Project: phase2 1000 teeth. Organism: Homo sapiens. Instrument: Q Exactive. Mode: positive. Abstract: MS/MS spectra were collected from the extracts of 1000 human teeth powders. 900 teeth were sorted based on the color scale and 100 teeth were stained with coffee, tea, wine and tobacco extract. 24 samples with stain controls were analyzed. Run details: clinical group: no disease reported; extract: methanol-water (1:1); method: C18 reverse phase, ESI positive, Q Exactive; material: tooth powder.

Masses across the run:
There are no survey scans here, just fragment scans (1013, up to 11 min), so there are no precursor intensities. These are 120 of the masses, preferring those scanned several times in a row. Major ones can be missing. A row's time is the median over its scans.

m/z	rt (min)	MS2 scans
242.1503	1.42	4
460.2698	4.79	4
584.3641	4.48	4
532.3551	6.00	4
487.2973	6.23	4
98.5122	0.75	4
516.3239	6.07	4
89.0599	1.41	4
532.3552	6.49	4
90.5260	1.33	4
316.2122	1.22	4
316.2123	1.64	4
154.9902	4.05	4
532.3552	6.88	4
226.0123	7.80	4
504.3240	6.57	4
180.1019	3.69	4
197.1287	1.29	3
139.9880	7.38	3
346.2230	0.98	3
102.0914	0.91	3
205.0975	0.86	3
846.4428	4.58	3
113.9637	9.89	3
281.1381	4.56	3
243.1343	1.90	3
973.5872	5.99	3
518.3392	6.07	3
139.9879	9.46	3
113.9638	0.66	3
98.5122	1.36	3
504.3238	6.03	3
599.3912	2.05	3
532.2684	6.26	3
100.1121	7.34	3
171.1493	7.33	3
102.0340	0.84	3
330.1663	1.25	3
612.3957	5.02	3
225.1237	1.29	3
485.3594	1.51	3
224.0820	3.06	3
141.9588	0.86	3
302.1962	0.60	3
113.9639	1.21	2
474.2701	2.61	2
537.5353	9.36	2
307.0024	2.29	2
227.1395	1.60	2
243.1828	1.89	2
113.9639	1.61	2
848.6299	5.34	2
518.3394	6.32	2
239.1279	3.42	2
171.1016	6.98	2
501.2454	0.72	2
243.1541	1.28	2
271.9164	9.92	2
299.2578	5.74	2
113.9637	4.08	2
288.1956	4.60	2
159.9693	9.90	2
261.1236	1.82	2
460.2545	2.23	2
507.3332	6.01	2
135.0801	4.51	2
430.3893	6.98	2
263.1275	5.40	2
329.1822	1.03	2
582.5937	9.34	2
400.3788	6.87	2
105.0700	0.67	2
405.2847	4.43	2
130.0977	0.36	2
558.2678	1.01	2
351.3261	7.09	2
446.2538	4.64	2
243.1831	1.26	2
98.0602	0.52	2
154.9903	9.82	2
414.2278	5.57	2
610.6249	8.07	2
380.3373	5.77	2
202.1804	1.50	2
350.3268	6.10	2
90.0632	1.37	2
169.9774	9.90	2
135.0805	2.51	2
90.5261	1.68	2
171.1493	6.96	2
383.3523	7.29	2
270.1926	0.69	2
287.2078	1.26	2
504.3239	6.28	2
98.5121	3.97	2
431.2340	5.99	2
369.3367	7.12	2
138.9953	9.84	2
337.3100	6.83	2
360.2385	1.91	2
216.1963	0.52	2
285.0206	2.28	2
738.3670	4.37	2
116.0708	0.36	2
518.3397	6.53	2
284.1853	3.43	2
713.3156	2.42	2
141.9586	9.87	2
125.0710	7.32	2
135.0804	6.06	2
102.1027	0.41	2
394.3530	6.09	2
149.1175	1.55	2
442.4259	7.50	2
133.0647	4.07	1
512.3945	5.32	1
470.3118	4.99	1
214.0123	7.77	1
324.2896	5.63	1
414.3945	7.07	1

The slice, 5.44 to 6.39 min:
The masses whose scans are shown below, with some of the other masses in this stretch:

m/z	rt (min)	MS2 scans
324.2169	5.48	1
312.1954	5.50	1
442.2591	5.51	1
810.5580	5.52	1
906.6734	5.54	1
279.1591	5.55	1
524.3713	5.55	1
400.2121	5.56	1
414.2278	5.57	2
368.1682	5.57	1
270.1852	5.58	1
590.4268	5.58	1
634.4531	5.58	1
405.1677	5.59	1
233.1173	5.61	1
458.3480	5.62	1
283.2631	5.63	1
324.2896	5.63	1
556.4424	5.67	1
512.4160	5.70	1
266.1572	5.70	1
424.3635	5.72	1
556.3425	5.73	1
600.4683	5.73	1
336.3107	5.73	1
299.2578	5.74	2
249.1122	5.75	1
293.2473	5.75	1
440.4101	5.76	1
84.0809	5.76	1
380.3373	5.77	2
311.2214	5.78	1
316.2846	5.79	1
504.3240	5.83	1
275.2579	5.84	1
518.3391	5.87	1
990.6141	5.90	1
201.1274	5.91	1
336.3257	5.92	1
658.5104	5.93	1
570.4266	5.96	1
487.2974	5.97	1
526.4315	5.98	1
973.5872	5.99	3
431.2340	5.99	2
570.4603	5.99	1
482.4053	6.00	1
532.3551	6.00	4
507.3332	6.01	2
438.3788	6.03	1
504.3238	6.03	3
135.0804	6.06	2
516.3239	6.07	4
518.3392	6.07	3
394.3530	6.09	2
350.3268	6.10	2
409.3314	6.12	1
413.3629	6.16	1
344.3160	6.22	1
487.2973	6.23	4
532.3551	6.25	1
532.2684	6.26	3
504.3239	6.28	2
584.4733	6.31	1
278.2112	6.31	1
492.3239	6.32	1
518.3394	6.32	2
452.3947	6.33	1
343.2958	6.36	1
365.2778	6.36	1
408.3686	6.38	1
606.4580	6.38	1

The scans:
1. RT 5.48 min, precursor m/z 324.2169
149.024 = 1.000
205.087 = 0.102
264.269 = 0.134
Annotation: Composition C18H30NO4+; not identified further. Estimated probability 0.92.
Peaks:
  m/z 149.024 C8H5O3+

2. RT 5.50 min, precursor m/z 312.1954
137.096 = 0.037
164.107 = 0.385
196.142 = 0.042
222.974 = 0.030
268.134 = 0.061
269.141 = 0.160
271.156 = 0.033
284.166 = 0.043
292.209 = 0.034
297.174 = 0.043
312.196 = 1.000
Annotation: C20H26NO2+; most likely C20H25NO2 as [M+H]+. No structure assigned. Estimated probability 0.84.
Chance of each structure for C20H25NO2 [M+H]+:
  CC1=CC(=O)C(C(C)C)=CC1=Nc1cc(C(C)C)c(O)cc1C (41%)
  other (59%)
Peaks:
  m/z 312.196 C20H26NO2+ precursor
  m/z 297.174 C19H23NO2+•
  m/z 284.166 C18H22NO2+ (loss of C2H4)
  m/z 269.141 C17H19NO2+•
  m/z 268.134 C17H18NO2+ (loss of C3H8)
  m/z 164.107 C10H14NO+ (loss of C10H12O)
  m/z 137.096 C9H13O+ (loss of C11H13NO)

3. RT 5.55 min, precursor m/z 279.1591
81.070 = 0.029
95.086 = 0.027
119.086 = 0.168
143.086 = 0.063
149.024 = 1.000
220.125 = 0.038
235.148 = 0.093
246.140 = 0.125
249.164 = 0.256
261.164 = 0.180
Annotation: C16H23O4+; most likely C16H22O4 as [M+H]+. No structure assigned. Estimated probability 0.93.
Chance of each structure for C16H22O4 [M+H]+:
  Dibutyl phthalate, CCCCOC(=O)c1ccccc1C(=O)OCCCC (19%)
  Octyl hydrogen phthalate, CCCCCCCCOC(=O)c1ccccc1C(=O)O (7%)
  Diisobutyl phthalate, CC(C)COC(=O)c1ccccc1C(=O)OCC(C)C (4%)
  2-O-butan-2-yl 1-O-butyl benzene-1,2-dicarboxylate, CCCCOC(=O)c1ccccc1C(=O)OC(C)CC (4%)
  other (66%)
Peaks:
  m/z 149.024 C8H5O3+ (loss of C8H18O)
  m/z 143.086 C11H11+ (loss of C5H12O4)
  m/z 119.086 C9H11+ (loss of C7H12O4)

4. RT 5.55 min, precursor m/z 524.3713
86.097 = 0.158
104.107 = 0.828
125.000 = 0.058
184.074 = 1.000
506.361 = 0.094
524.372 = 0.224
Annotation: Lipid: LPC 18:0 (C26H54NO7P, [M+H]+). The spectrum gives chain length, not branching or attachment site.
Peaks:
  m/z 524.372 C26H55NO7P+ precursor
  m/z 506.361 C26H53NO6P+ (loss of H2O)
  m/z 184.074 C5H15NO4P+
  m/z 125.000 C2H6O4P+
  m/z 104.107 C5H14NO+
  m/z 86.097 C5H12N+

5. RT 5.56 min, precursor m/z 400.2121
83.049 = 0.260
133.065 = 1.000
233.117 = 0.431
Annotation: C23H30NO5+; most likely C23H26O5 as [M+NH4]+. No structure assigned. Estimated probability 0.95. Likely class: Benzene and substituted derivatives.
Peaks:
  m/z 233.117 C14H17O3+ (loss of C9H13NO2)
  m/z 133.065 C9H9O+
  m/z 83.049 C5H7O+

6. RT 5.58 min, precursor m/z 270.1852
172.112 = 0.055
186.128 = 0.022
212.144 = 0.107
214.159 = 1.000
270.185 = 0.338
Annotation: C18H24NO+; most likely C18H23NO as [M+H]+. No structure assigned. Estimated probability 0.88. Likely class: Indoles and derivatives.
Peaks:
  m/z 270.185 C18H24NO+ precursor
  m/z 214.159 C15H20N+ (loss of C3H4O)
  m/z 212.144 C15H18N+ (loss of C3H6O)
  m/z 172.112 C12H14N+ (loss of C6H10O)

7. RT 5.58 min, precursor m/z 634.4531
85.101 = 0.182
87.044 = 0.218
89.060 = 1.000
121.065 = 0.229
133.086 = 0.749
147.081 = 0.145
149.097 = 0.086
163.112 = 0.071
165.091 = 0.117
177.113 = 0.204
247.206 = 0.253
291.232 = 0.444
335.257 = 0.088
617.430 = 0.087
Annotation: Level 2: Nonoxynol-9 | C33H60O10 | [M+NH4]+ | CCCCCCCCCc1ccc(OCCOCCOCCOCCOCCOCCOCCOCCOCCO)cc1.
Peaks:
  m/z 335.257 C21H35O3+ from *CCOCCOCCOc1ccc(CCCCCCCCC)cc1
  m/z 291.232 C19H31O2+ from *CCOCCOc1ccc(CCCCCCCCC)cc1
  m/z 247.206 C17H27O+ from *CCOc1ccc(CCCCCCCCC)cc1
  m/z 177.113 C8H17O4+ from *CCOCCOCCOCCO
  m/z 165.091 C10H13O2+
  m/z 163.112 C11H15O+
  m/z 149.097 C10H13O+
  m/z 147.081 C10H11O+
  m/z 133.086 C6H13O3+ from *CCOCCOCCO
  m/z 121.065 C8H9O+
  m/z 89.060 C4H9O2+ from *CCOCCO
  m/z 87.044 C4H7O2+
  m/z 85.101 C6H13+ from *CCCCCC

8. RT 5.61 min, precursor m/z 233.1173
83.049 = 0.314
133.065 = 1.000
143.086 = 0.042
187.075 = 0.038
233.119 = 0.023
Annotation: Composition C14H17O3+; not identified further. Estimated probability 0.99.
Peaks:
  m/z 233.119 C14H17O3+ precursor
  m/z 143.086 C11H11+ (loss of C3H6O3)
  m/z 133.065 C9H9O+ (loss of C5H8O2)
  m/z 83.049 C5H7O+ (loss of C9H10O2)

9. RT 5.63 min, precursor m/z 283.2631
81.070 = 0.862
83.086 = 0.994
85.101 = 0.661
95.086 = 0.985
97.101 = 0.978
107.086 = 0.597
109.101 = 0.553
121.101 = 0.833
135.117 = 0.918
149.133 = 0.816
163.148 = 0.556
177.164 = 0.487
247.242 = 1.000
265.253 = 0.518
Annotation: Composition C18H35O2+; not identified further. Estimated probability 1.00.
Peaks:
  m/z 265.253 C18H33O+ (loss of H2O)
  m/z 247.242 C18H31+ (loss of 2 H2O)
  m/z 149.133 C11H17+
  m/z 135.117 C10H15+
  m/z 121.101 C9H13+
  m/z 109.101 C8H13+ (loss of C10H22O2)
  m/z 107.086 C8H11+
  m/z 97.101 C7H13+ (loss of C11H22O2)
  m/z 95.086 C7H11+ (loss of C11H24O2)
  m/z 85.101 C6H13+ (loss of C12H22O2)
  m/z 83.086 C6H11+
  m/z 81.070 C6H9+

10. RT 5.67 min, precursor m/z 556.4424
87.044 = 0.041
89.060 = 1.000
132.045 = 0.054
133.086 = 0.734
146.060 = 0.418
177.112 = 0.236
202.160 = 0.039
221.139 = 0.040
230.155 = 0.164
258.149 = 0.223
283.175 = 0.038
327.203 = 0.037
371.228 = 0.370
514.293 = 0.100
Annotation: Composition C28H62NO9+; not identified further. Estimated probability 1.00.
Peaks:
  m/z 371.228 C16H35O9+ (loss of C12H27N)
  m/z 230.155 C15H20NO+
  m/z 177.112 C8H17O4+
  m/z 133.086 C6H13O3+
  m/z 89.060 C4H9O2+
  m/z 87.044 C4H7O2+

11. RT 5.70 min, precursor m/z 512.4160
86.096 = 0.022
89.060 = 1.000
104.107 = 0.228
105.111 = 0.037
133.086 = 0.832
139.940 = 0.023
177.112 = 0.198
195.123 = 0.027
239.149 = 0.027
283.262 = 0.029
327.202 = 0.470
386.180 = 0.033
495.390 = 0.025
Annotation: Composition C26H58NO8+; not identified further. Estimated probability 0.99.
Peaks:
  m/z 327.202 C14H31O8+ (loss of C12H27N)
  m/z 177.112 C8H17O4+
  m/z 133.086 C6H13O3+
  m/z 89.060 C4H9O2+

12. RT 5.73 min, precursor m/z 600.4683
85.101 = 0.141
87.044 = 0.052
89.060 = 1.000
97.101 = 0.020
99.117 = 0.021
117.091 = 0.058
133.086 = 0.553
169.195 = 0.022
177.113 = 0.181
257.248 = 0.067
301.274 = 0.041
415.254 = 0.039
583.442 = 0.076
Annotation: C30H66NO10+; most likely C30H62O10 as [M+NH4]+. No structure assigned. Estimated probability 0.96.
Chance of each structure for C30H62O10 [M+NH4]+:
  CCCCCCCCCCOCC(C)OCC(C)OCCOCCOCCOCCOCCOCCOCCO (51%)
  Polidocanol, CCCCCCCCCCCCOCCOCCOCCOCCOCCOCCOCCOCCOCCO (3%)
  other (46%)
Peaks:
  m/z 583.442 C30H63O10+ (loss of NH3)
  m/z 301.274 C18H37O3+
  m/z 257.248 C16H33O2+
  m/z 177.113 C8H17O4+
  m/z 133.086 C6H13O3+
  m/z 117.091 C6H13O2+
  m/z 89.060 C4H9O2+
  m/z 87.044 C4H7O2+
  m/z 85.101 C6H13+

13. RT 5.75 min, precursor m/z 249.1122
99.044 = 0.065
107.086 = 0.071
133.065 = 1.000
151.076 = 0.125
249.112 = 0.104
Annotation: C14H17O4+; most likely C14H16O4 as [M+H]+. No structure assigned. Estimated probability 0.74.
Peaks:
  m/z 249.112 C14H17O4+ precursor
  m/z 151.076 C9H11O2+ (loss of C5H6O2)
  m/z 133.065 C9H9O+ (loss of C5H8O3)
  m/z 107.086 C8H11+ (loss of C6H6O4)
  m/z 99.044 C5H7O2+ (loss of C9H10O2)

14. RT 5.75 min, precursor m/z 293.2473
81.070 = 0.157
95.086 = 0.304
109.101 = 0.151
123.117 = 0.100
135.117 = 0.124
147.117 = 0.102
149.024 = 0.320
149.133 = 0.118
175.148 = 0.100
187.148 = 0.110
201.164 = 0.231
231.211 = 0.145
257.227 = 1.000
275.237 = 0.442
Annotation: C19H33O2+; most likely C19H32O2 as [M+H]+. No structure assigned. Estimated probability 0.87.
Peaks:
  m/z 275.237 C19H31O+ (loss of H2O)
  m/z 257.227 C19H29+ (loss of 2 H2O)
  m/z 231.211 C17H27+ (loss of C2H6O2)
  m/z 175.148 C13H19+ (loss of C6H14O2)
  m/z 149.133 C11H17+ (loss of C8H16O2)
  m/z 147.117 C11H15+ (loss of C8H18O2)
  m/z 135.117 C10H15+ (loss of C9H18O2)
  m/z 123.117 C9H15+ (loss of C10H18O2)
  m/z 109.101 C8H13+ (loss of C11H20O2)
  m/z 95.086 C7H11+ (loss of C12H22O2)
  m/z 81.070 C6H9+

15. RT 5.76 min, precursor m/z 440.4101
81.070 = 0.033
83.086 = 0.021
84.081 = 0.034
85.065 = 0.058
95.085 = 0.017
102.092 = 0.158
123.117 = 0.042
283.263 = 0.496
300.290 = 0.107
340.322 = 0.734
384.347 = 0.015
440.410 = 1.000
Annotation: C27H54NO3+; most likely C27H53NO3 as [M+H]+. No structure assigned. Estimated probability 0.97.
Chance of each structure for C27H53NO3 [M+H]+:
  CCCCCCCCCCCCCCCC(=O)OCCN1C(C)(C)CC(O)CC1(C)C (in silico) (20%)
  other (80%)
Peaks:
  m/z 440.410 C27H54NO3+ precursor
  m/z 340.322 C21H42NO2+ (loss of C6H12O)
  m/z 300.290 C18H38NO2+ (loss of C9H16O)
  m/z 283.263 C18H35O2+ (loss of C9H19NO)
  m/z 123.117 C9H15+
  m/z 102.092 C5H12NO+
  m/z 85.065 C5H9O+
  m/z 84.081 C5H10N+
  m/z 81.070 C6H9+

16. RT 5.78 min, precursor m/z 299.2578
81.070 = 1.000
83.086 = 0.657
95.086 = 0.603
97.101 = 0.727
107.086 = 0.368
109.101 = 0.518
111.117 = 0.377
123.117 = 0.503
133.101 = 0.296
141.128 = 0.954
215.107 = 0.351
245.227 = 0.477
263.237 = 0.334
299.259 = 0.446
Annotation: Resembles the [M+H]+ spectrum of FA 18:2 (m/z 281.2475); the precursor differs by +H2O. That gives C18H35O3+. Suggests water added: a hydrated form, or a less dehydrated ion of the same compound. The link is tentative.
Peaks:
  m/z 299.259 C18H35O3+ precursor
  m/z 263.237 C18H31O+ (loss of 2 H2O)
  m/z 245.227 C18H29+ (loss of 3 H2O)
  m/z 141.128 C9H17O+ (loss of C9H18O2)
  m/z 133.101 C10H13+
  m/z 123.117 C9H15+ (loss of C9H20O3)
  m/z 111.117 C8H15+ (loss of C10H20O3)
  m/z 109.101 C8H13+ (loss of C10H22O3)
  m/z 107.086 C8H11+
  m/z 97.101 C7H13+
  m/z 95.086 C7H11+
  m/z 83.086 C6H11+
  m/z 81.070 C6H9+

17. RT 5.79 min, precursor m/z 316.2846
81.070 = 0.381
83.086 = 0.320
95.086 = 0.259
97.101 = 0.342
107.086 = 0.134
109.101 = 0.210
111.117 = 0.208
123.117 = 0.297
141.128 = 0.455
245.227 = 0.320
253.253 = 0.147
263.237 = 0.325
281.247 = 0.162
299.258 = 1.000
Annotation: Composition C18H38NO3+; not identified further. Estimated probability 1.00.
Peaks:
  m/z 299.258 C18H35O3+ (loss of NH3)
  m/z 281.247 C18H33O2+ (loss of H2O + NH3)
  m/z 263.237 C18H31O+ (loss of 2 H2O + NH3)
  m/z 253.253 C17H33O+ (loss of CH5NO2)
  m/z 245.227 C18H29+
  m/z 141.128 C9H17O+ (loss of C9H21NO2)
  m/z 123.117 C9H15+
  m/z 111.117 C8H15+
  m/z 109.101 C8H13+
  m/z 107.086 C8H11+
  m/z 97.101 C7H13+
  m/z 95.086 C7H11+
  m/z 83.086 C6H11+
  m/z 81.070 C6H9+

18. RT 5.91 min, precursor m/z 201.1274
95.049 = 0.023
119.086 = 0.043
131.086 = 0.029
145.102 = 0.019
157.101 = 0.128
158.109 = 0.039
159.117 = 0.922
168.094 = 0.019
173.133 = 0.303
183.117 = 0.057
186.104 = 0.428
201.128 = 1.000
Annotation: Composition C14H17O+; not identified further. Estimated probability 0.99.
Peaks:
  m/z 201.128 C14H17O+ precursor
  m/z 186.104 C13H14O+•
  m/z 183.117 C14H15+ (loss of H2O)
  m/z 173.133 C13H17+ (loss of CO)
  m/z 159.117 C12H15+ (loss of C2H2O)
  m/z 157.101 C12H13+ (loss of C2H4O)
  m/z 119.086 C9H11+ (loss of C5H6O)

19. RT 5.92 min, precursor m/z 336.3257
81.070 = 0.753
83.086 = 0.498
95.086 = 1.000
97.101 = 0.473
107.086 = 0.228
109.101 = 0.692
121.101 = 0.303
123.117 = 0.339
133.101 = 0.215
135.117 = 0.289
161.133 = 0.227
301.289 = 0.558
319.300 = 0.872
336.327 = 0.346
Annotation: C22H42NO+; most likely C22H41NO as [M+H]+. No structure assigned. Estimated probability 0.95.
Peaks:
  m/z 336.327 C22H42NO+ precursor
  m/z 319.300 C22H39O+ (loss of NH3)
  m/z 301.289 C22H37+ (loss of H2O + NH3)
  m/z 161.133 C12H17+
  m/z 135.117 C10H15+
  m/z 133.101 C10H13+
  m/z 123.117 C9H15+
  m/z 121.101 C9H13+
  m/z 109.101 C8H13+
  m/z 107.086 C8H11+
  m/z 97.101 C7H13+
  m/z 95.086 C7H11+
  m/z 83.086 C6H11+
  m/z 81.070 C6H9+

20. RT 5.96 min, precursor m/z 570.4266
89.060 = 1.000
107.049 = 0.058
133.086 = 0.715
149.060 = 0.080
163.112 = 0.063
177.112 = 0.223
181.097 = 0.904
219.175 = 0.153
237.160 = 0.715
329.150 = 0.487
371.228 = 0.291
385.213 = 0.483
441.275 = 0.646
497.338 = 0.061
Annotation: C34H52N2O4, seen as [M+NH4]+; assigned to Antioxidant 1024, CC(C)(C)c1cc(CCC(=O)NNC(=O)CCc2cc(C(C)(C)C)c(O)c(C(C)(C)C)c2)cc(C(C)(C)C)c1O. Estimated probability 0.92.
Chance of each structure for C34H52N2O4 [M+NH4]+:
  Antioxidant 1024, CC(C)(C)c1cc(CCC(=O)NNC(=O)CCc2cc(C(C)(C)C)c(O)c(C(C)(C)C)c2)cc(C(C)(C)C)c1O (92%)
  other (8%)
Peaks:
  m/z 497.338 C30H45N2O4+ (loss of C4H11N)
  m/z 441.275 C26H37N2O4+ (loss of C8H19N)
  m/z 385.213 C22H29N2O4+ (loss of C12H27N)
  m/z 329.150 C18H21N2O4+
  m/z 237.160 C13H21N2O2+
  m/z 219.175 C15H23O+ from *Cc1cc(C(C)(C)C)c(O)c(C(C)(C)C)c1
  m/z 181.097 C9H13N2O2+
  m/z 163.112 C11H15O+
  m/z 149.060 C9H9O2+
  m/z 107.049 C7H7O+ hydroxybenzyl

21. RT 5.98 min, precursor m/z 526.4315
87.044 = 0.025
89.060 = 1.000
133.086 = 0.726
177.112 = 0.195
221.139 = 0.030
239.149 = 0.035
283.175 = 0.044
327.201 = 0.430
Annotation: C27H60NO8+; most likely C27H56O8 as [M+NH4]+. No structure assigned. Estimated probability 0.99.
Chance of each structure for C27H56O8 [M+NH4]+:
  CCCCCCCCCCCCCOCCOCCOCCOCCOCCOCCOCCO (19%)
  CCCCCCCCCCCC(C)OCCOCCOCCOCCOCCOCCOCCO (in silico) (10%)
  other (71%)
Peaks:
  m/z 327.201 C14H31O8+ (loss of C13H29N)
  m/z 283.175 C12H27O7+

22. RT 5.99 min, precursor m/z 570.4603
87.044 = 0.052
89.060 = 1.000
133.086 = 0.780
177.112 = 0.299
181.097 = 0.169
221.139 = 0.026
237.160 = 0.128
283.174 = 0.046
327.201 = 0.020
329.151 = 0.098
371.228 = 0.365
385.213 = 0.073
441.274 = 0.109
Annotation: C29H64NO9+; most likely C29H60O9 as [M+NH4]+. No structure assigned. Estimated probability 0.93.
Chance of each structure for C29H60O9 [M+NH4]+:
  CCCCCCCCCCCC(C)OCCOCCOCCOCCOCCOCCOCCOCCO (26%)
  CCCCCCCCCCCCCOCCOCCOCCOCCOCCOCCOCCOCCO (14%)
  CCCCCCCCCCC(CC)OCCOCCOCCOCCOCCOCCOCCOCCO (in silico) (4%)
  CCCCCCC(CCCCCC)OCCOCCOCCOCCOCCOCCOCCOCCO (in silico) (3%)
  other (53%)
Peaks:
  m/z 371.228 C16H35O9+ (loss of C13H29N)
  m/z 177.112 C8H17O4+
  m/z 133.086 C6H13O3+
  m/z 89.060 C4H9O2+
  m/z 87.044 C4H7O2+

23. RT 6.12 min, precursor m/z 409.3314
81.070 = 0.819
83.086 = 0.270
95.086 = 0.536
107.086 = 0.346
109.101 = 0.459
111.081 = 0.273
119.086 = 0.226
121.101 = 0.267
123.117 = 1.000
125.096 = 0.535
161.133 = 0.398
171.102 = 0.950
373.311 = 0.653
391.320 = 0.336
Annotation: Composition C25H45O4+; not identified further. Estimated probability 0.99.
Peaks:
  m/z 391.320 C25H43O3+ (loss of H2O)
  m/z 373.311 C25H41O2+ (loss of 2 H2O)
  m/z 171.102 C9H15O3+
  m/z 161.133 C12H17+
  m/z 125.096 C8H13O+
  m/z 123.117 C9H15+
  m/z 121.101 C9H13+
  m/z 119.086 C9H11+
  m/z 111.081 C7H11O+
  m/z 109.101 C8H13+
  m/z 107.086 C8H11+
  m/z 95.086 C7H11+
  m/z 83.086 C6H11+
  m/z 81.070 C6H9+

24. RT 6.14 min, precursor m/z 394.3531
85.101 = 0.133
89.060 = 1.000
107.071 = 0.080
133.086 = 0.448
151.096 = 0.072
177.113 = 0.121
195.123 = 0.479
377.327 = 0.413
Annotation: C21H48NO5+; most likely C21H44O5 as [M+NH4]+. No structure assigned. Estimated probability 0.95.
Chance of each structure for C21H44O5 [M+NH4]+:
  2-[2-[2-(2-tridecoxyethoxy)ethoxy]ethoxy]ethanol, CCCCCCCCCCCCCOCCOCCOCCOCCO (13%)
  2-[2-[2-(2-tridecan-7-yloxyethoxy)ethoxy]ethoxy]ethanol, CCCCCCC(CCCCCC)OCCOCCOCCOCCO (6%)
  CCCCCCCCCCCC(C)OCCOCCOCCOCCO (in silico) (4%)
  other (77%)
Peaks:
  m/z 377.327 C21H45O5+ (loss of NH3)
  m/z 195.123 C8H19O5+ (loss of C13H29N)
  m/z 151.096 C6H15O4+
  m/z 107.071 C4H11O3+
  m/z 85.101 C6H13+

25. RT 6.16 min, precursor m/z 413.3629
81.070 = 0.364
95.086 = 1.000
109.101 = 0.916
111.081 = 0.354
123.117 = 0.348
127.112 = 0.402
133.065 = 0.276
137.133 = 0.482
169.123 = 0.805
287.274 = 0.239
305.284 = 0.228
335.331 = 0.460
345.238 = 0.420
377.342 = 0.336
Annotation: C25H49O4+; most likely C25H48O4 as [M+H]+. No structure assigned. Estimated probability 0.82.
Peaks:
  m/z 377.342 C25H45O2+ (loss of 2 H2O)
  m/z 335.331 C23H43O+ (loss of C2H6O3)
  m/z 169.123 C10H17O2+
  m/z 137.133 C10H17+
  m/z 133.065 C9H9O+
  m/z 127.112 C8H15O+
  m/z 123.117 C9H15+
  m/z 111.081 C7H11O+
  m/z 109.101 C8H13+
  m/z 95.086 C7H11+
  m/z 81.070 C6H9+

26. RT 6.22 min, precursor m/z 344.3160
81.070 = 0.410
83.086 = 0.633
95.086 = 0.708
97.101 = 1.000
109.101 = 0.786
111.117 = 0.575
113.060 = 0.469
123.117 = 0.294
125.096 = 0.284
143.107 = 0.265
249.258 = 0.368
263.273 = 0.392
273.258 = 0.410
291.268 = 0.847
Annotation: C20H42NO3+; most likely C20H38O3 as [M+NH4]+. No structure assigned. Estimated probability 0.99.
Peaks:
  m/z 291.268 C20H35O+ (loss of 2 H2O + NH3)
  m/z 273.258 C20H33+
  m/z 263.273 C19H35+
  m/z 249.258 C18H33+
  m/z 143.107 C8H15O2+
  m/z 125.096 C8H13O+
  m/z 123.117 C9H15+
  m/z 113.060 C6H9O2+
  m/z 111.117 C8H15+
  m/z 109.101 C8H13+
  m/z 97.101 C7H13+
  m/z 95.086 C7H11+
  m/z 83.086 C6H11+
  m/z 81.070 C6H9+

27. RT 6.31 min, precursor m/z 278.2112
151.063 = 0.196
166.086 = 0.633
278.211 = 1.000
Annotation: C17H27NO2, seen as [M+H]+; assigned to 2-Ethylhexyl 4-(dimethylamino)benzoate, CCCCC(CC)COC(=O)c1ccc(N(C)C)cc1. Estimated probability 0.93. Likely class: Benzene and substituted derivatives.
Chance of each structure for C17H27NO2 [M+H]+:
  2-Ethylhexyl 4-(dimethylamino)benzoate, CCCCC(CC)COC(=O)c1ccc(N(C)C)cc1 (93%)
  other (7%)
Peaks:
  m/z 278.211 C17H28NO2+ precursor
  m/z 166.086 C9H12NO2+ from *OC(=O)c1ccc(N(C)C)cc1
  m/z 151.063 C8H9NO2+•

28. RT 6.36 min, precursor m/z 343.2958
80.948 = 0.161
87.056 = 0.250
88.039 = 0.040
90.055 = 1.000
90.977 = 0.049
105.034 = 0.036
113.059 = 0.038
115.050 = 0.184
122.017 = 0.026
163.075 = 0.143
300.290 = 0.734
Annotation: Composition C19H39N2O3+; not identified further. Estimated probability 0.98.
Peaks:
  m/z 300.290 C18H38NO2+ (loss of HNCO)
  m/z 163.075 C10H11O2+
  m/z 115.050 C4H7N2O2+
  m/z 90.055 C3H8NO2+
  m/z 88.039 C3H6NO2+
  m/z 87.056 C3H7N2O+

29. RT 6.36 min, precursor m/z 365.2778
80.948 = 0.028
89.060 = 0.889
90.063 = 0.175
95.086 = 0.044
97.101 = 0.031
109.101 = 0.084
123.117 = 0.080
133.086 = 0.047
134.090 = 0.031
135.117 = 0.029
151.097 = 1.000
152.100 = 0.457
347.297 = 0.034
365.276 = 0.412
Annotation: Best ion formula, uncertain: C19H38N2NaO3+. Estimated probability 0.52.
Chance of each structure for C19H38N2O3 [M+Na]+:
  Lauramidopropyl betaine, CCCCCCCCCCCC(=O)NCCC[N+](C)(C)CC(=O)[O-] (17%)
  ethyl N-(hexadecanoylamino)carbamate, CCCCCCCCCCCCCCCC(=O)NNC(=O)OCC (4%)
  other (79%)
Peaks:
  m/z 365.276 C19H38N2NaO3+ precursor
  m/z 123.117 C9H15+
  m/z 109.101 C8H13+
  m/z 95.086 C7H11+

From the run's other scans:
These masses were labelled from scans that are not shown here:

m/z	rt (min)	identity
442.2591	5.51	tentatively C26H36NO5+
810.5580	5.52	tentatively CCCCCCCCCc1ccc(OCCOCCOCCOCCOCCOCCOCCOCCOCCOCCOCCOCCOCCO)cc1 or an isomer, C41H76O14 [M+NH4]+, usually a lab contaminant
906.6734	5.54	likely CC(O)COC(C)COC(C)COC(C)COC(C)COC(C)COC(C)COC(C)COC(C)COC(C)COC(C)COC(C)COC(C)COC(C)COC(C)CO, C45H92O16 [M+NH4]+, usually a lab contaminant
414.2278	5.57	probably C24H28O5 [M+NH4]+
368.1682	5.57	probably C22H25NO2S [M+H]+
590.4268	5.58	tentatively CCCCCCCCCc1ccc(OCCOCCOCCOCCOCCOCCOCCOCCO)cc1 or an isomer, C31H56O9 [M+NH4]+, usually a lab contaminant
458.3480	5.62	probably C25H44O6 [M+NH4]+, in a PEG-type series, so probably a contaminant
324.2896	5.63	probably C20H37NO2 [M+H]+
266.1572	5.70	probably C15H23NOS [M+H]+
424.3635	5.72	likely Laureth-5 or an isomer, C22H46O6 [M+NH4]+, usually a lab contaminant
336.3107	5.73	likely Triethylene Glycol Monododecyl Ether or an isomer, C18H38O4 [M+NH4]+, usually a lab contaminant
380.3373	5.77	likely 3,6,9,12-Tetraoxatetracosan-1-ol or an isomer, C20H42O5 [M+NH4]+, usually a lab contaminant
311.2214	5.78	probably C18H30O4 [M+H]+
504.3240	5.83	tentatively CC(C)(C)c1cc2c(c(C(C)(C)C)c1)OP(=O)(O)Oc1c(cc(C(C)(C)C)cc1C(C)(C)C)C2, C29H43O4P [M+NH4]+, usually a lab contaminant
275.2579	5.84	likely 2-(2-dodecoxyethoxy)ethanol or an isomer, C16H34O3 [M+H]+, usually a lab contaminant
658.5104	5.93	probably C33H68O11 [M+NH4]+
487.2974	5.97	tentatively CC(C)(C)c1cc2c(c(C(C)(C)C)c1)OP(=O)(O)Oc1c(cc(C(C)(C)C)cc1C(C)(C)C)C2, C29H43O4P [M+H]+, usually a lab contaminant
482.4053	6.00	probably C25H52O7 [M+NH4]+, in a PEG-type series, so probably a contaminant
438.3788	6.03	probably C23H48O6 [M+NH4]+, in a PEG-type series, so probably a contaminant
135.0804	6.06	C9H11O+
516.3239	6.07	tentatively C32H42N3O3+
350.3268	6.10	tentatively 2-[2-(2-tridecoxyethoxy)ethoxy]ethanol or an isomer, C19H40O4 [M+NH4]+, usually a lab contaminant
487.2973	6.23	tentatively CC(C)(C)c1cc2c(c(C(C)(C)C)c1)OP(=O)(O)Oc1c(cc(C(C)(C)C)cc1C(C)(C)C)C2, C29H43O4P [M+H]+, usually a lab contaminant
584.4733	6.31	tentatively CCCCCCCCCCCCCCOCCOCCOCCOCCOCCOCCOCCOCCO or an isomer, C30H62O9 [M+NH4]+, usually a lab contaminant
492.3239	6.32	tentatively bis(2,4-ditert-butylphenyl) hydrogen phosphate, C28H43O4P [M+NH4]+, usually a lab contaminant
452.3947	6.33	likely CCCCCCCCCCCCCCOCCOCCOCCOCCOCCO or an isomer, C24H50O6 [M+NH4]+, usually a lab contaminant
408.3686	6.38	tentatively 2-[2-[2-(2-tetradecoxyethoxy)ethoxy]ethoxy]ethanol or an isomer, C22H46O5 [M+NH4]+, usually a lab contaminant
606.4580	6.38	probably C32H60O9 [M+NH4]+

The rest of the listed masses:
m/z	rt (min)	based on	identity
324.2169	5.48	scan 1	C18H30NO4+
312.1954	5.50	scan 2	probably C20H25NO2 [M+H]+
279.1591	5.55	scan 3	probably C16H22O4 [M+H]+
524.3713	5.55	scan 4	LPC 18:0, C26H54NO7P [M+H]+
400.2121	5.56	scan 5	probably C23H26O5 [M+NH4]+
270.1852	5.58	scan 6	probably C18H23NO [M+H]+
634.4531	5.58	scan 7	putatively Nonoxynol-9, C33H60O10 [M+NH4]+, usually a lab contaminant
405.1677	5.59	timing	probably [M+Na]+ of the molecule that gives 400.2121 (C23H26O5)
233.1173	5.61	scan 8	C14H17O3+
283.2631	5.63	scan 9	C18H35O2+
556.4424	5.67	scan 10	C28H62NO9+, in a PEG-type series, so probably a contaminant
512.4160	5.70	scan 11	C26H58NO8+, in a PEG-type series, so probably a contaminant
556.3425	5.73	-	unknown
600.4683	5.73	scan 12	probably C30H62O10 [M+NH4]+, in a PEG-type series, so probably a contaminant
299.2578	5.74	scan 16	C18H35O3+
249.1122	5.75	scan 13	probably C14H16O4 [M+H]+
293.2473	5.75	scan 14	probably C19H32O2 [M+H]+
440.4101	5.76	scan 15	probably C27H53NO3 [M+H]+
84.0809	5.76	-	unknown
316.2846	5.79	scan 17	C18H38NO3+
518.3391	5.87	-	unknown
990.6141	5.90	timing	probably [2M+NH4]+ of the molecule that gives 487.2974 (C29H43O4P), usually a lab contaminant
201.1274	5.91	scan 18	C14H17O+
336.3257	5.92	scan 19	probably C22H41NO [M+H]+
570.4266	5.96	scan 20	Antioxidant 1024, C34H52N2O4 [M+NH4]+, usually a lab contaminant
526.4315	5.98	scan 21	probably C27H56O8 [M+NH4]+, in a PEG-type series, so probably a contaminant
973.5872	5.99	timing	probably [2M+H]+ of the molecule that gives 487.2974 (C29H43O4P), usually a lab contaminant
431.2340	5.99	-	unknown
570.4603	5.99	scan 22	probably C29H60O9 [M+NH4]+
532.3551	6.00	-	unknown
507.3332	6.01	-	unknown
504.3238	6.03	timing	probably [M+NH4]+ of the molecule that gives 487.2974 (C29H43O4P), usually a lab contaminant
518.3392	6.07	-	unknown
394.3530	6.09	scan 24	probably C21H44O5 [M+NH4]+, in a PEG-type series, so probably a contaminant
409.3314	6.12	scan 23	C25H45O4+
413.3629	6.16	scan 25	probably C25H48O4 [M+H]+
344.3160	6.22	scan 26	probably C20H38O3 [M+NH4]+
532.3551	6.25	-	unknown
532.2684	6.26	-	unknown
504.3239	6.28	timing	probably [M+NH4]+ of the molecule that gives 487.2973 (C29H43O4P), usually a lab contaminant
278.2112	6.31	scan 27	2-Ethylhexyl 4-(dimethylamino)benzoate, C17H27NO2 [M+H]+
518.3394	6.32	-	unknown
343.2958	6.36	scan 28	C19H39N2O3+
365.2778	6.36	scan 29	tentatively C19H38N2NaO3+

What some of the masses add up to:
- At 5.56 min, 2 masses probably come from one molecule, C23H26O5: 400.2121 [M+NH4]+ and 405.1677 [M+Na]+.
- At 5.97 min, 4 masses probably come from one molecule, tentatively CC(C)(C)c1cc2c(c(C(C)(C)C)c1)OP(=O)(O)Oc1c(cc(C(C)(C)C)cc1C(C)(C)C)C2 (C29H43O4P), usually a lab contaminant: 487.2974 [M+H]+, 504.3238 [M+NH4]+, 973.5872 [2M+H]+ and 990.6141 [2M+NH4]+.
- At 6.23 min, 2 masses probably come from one molecule, tentatively CC(C)(C)c1cc2c(c(C(C)(C)C)c1)OP(=O)(O)Oc1c(cc(C(C)(C)C)cc1C(C)(C)C)C2 (C29H43O4P), usually a lab contaminant: 487.2973 [M+H]+ and 504.3239 [M+NH4]+.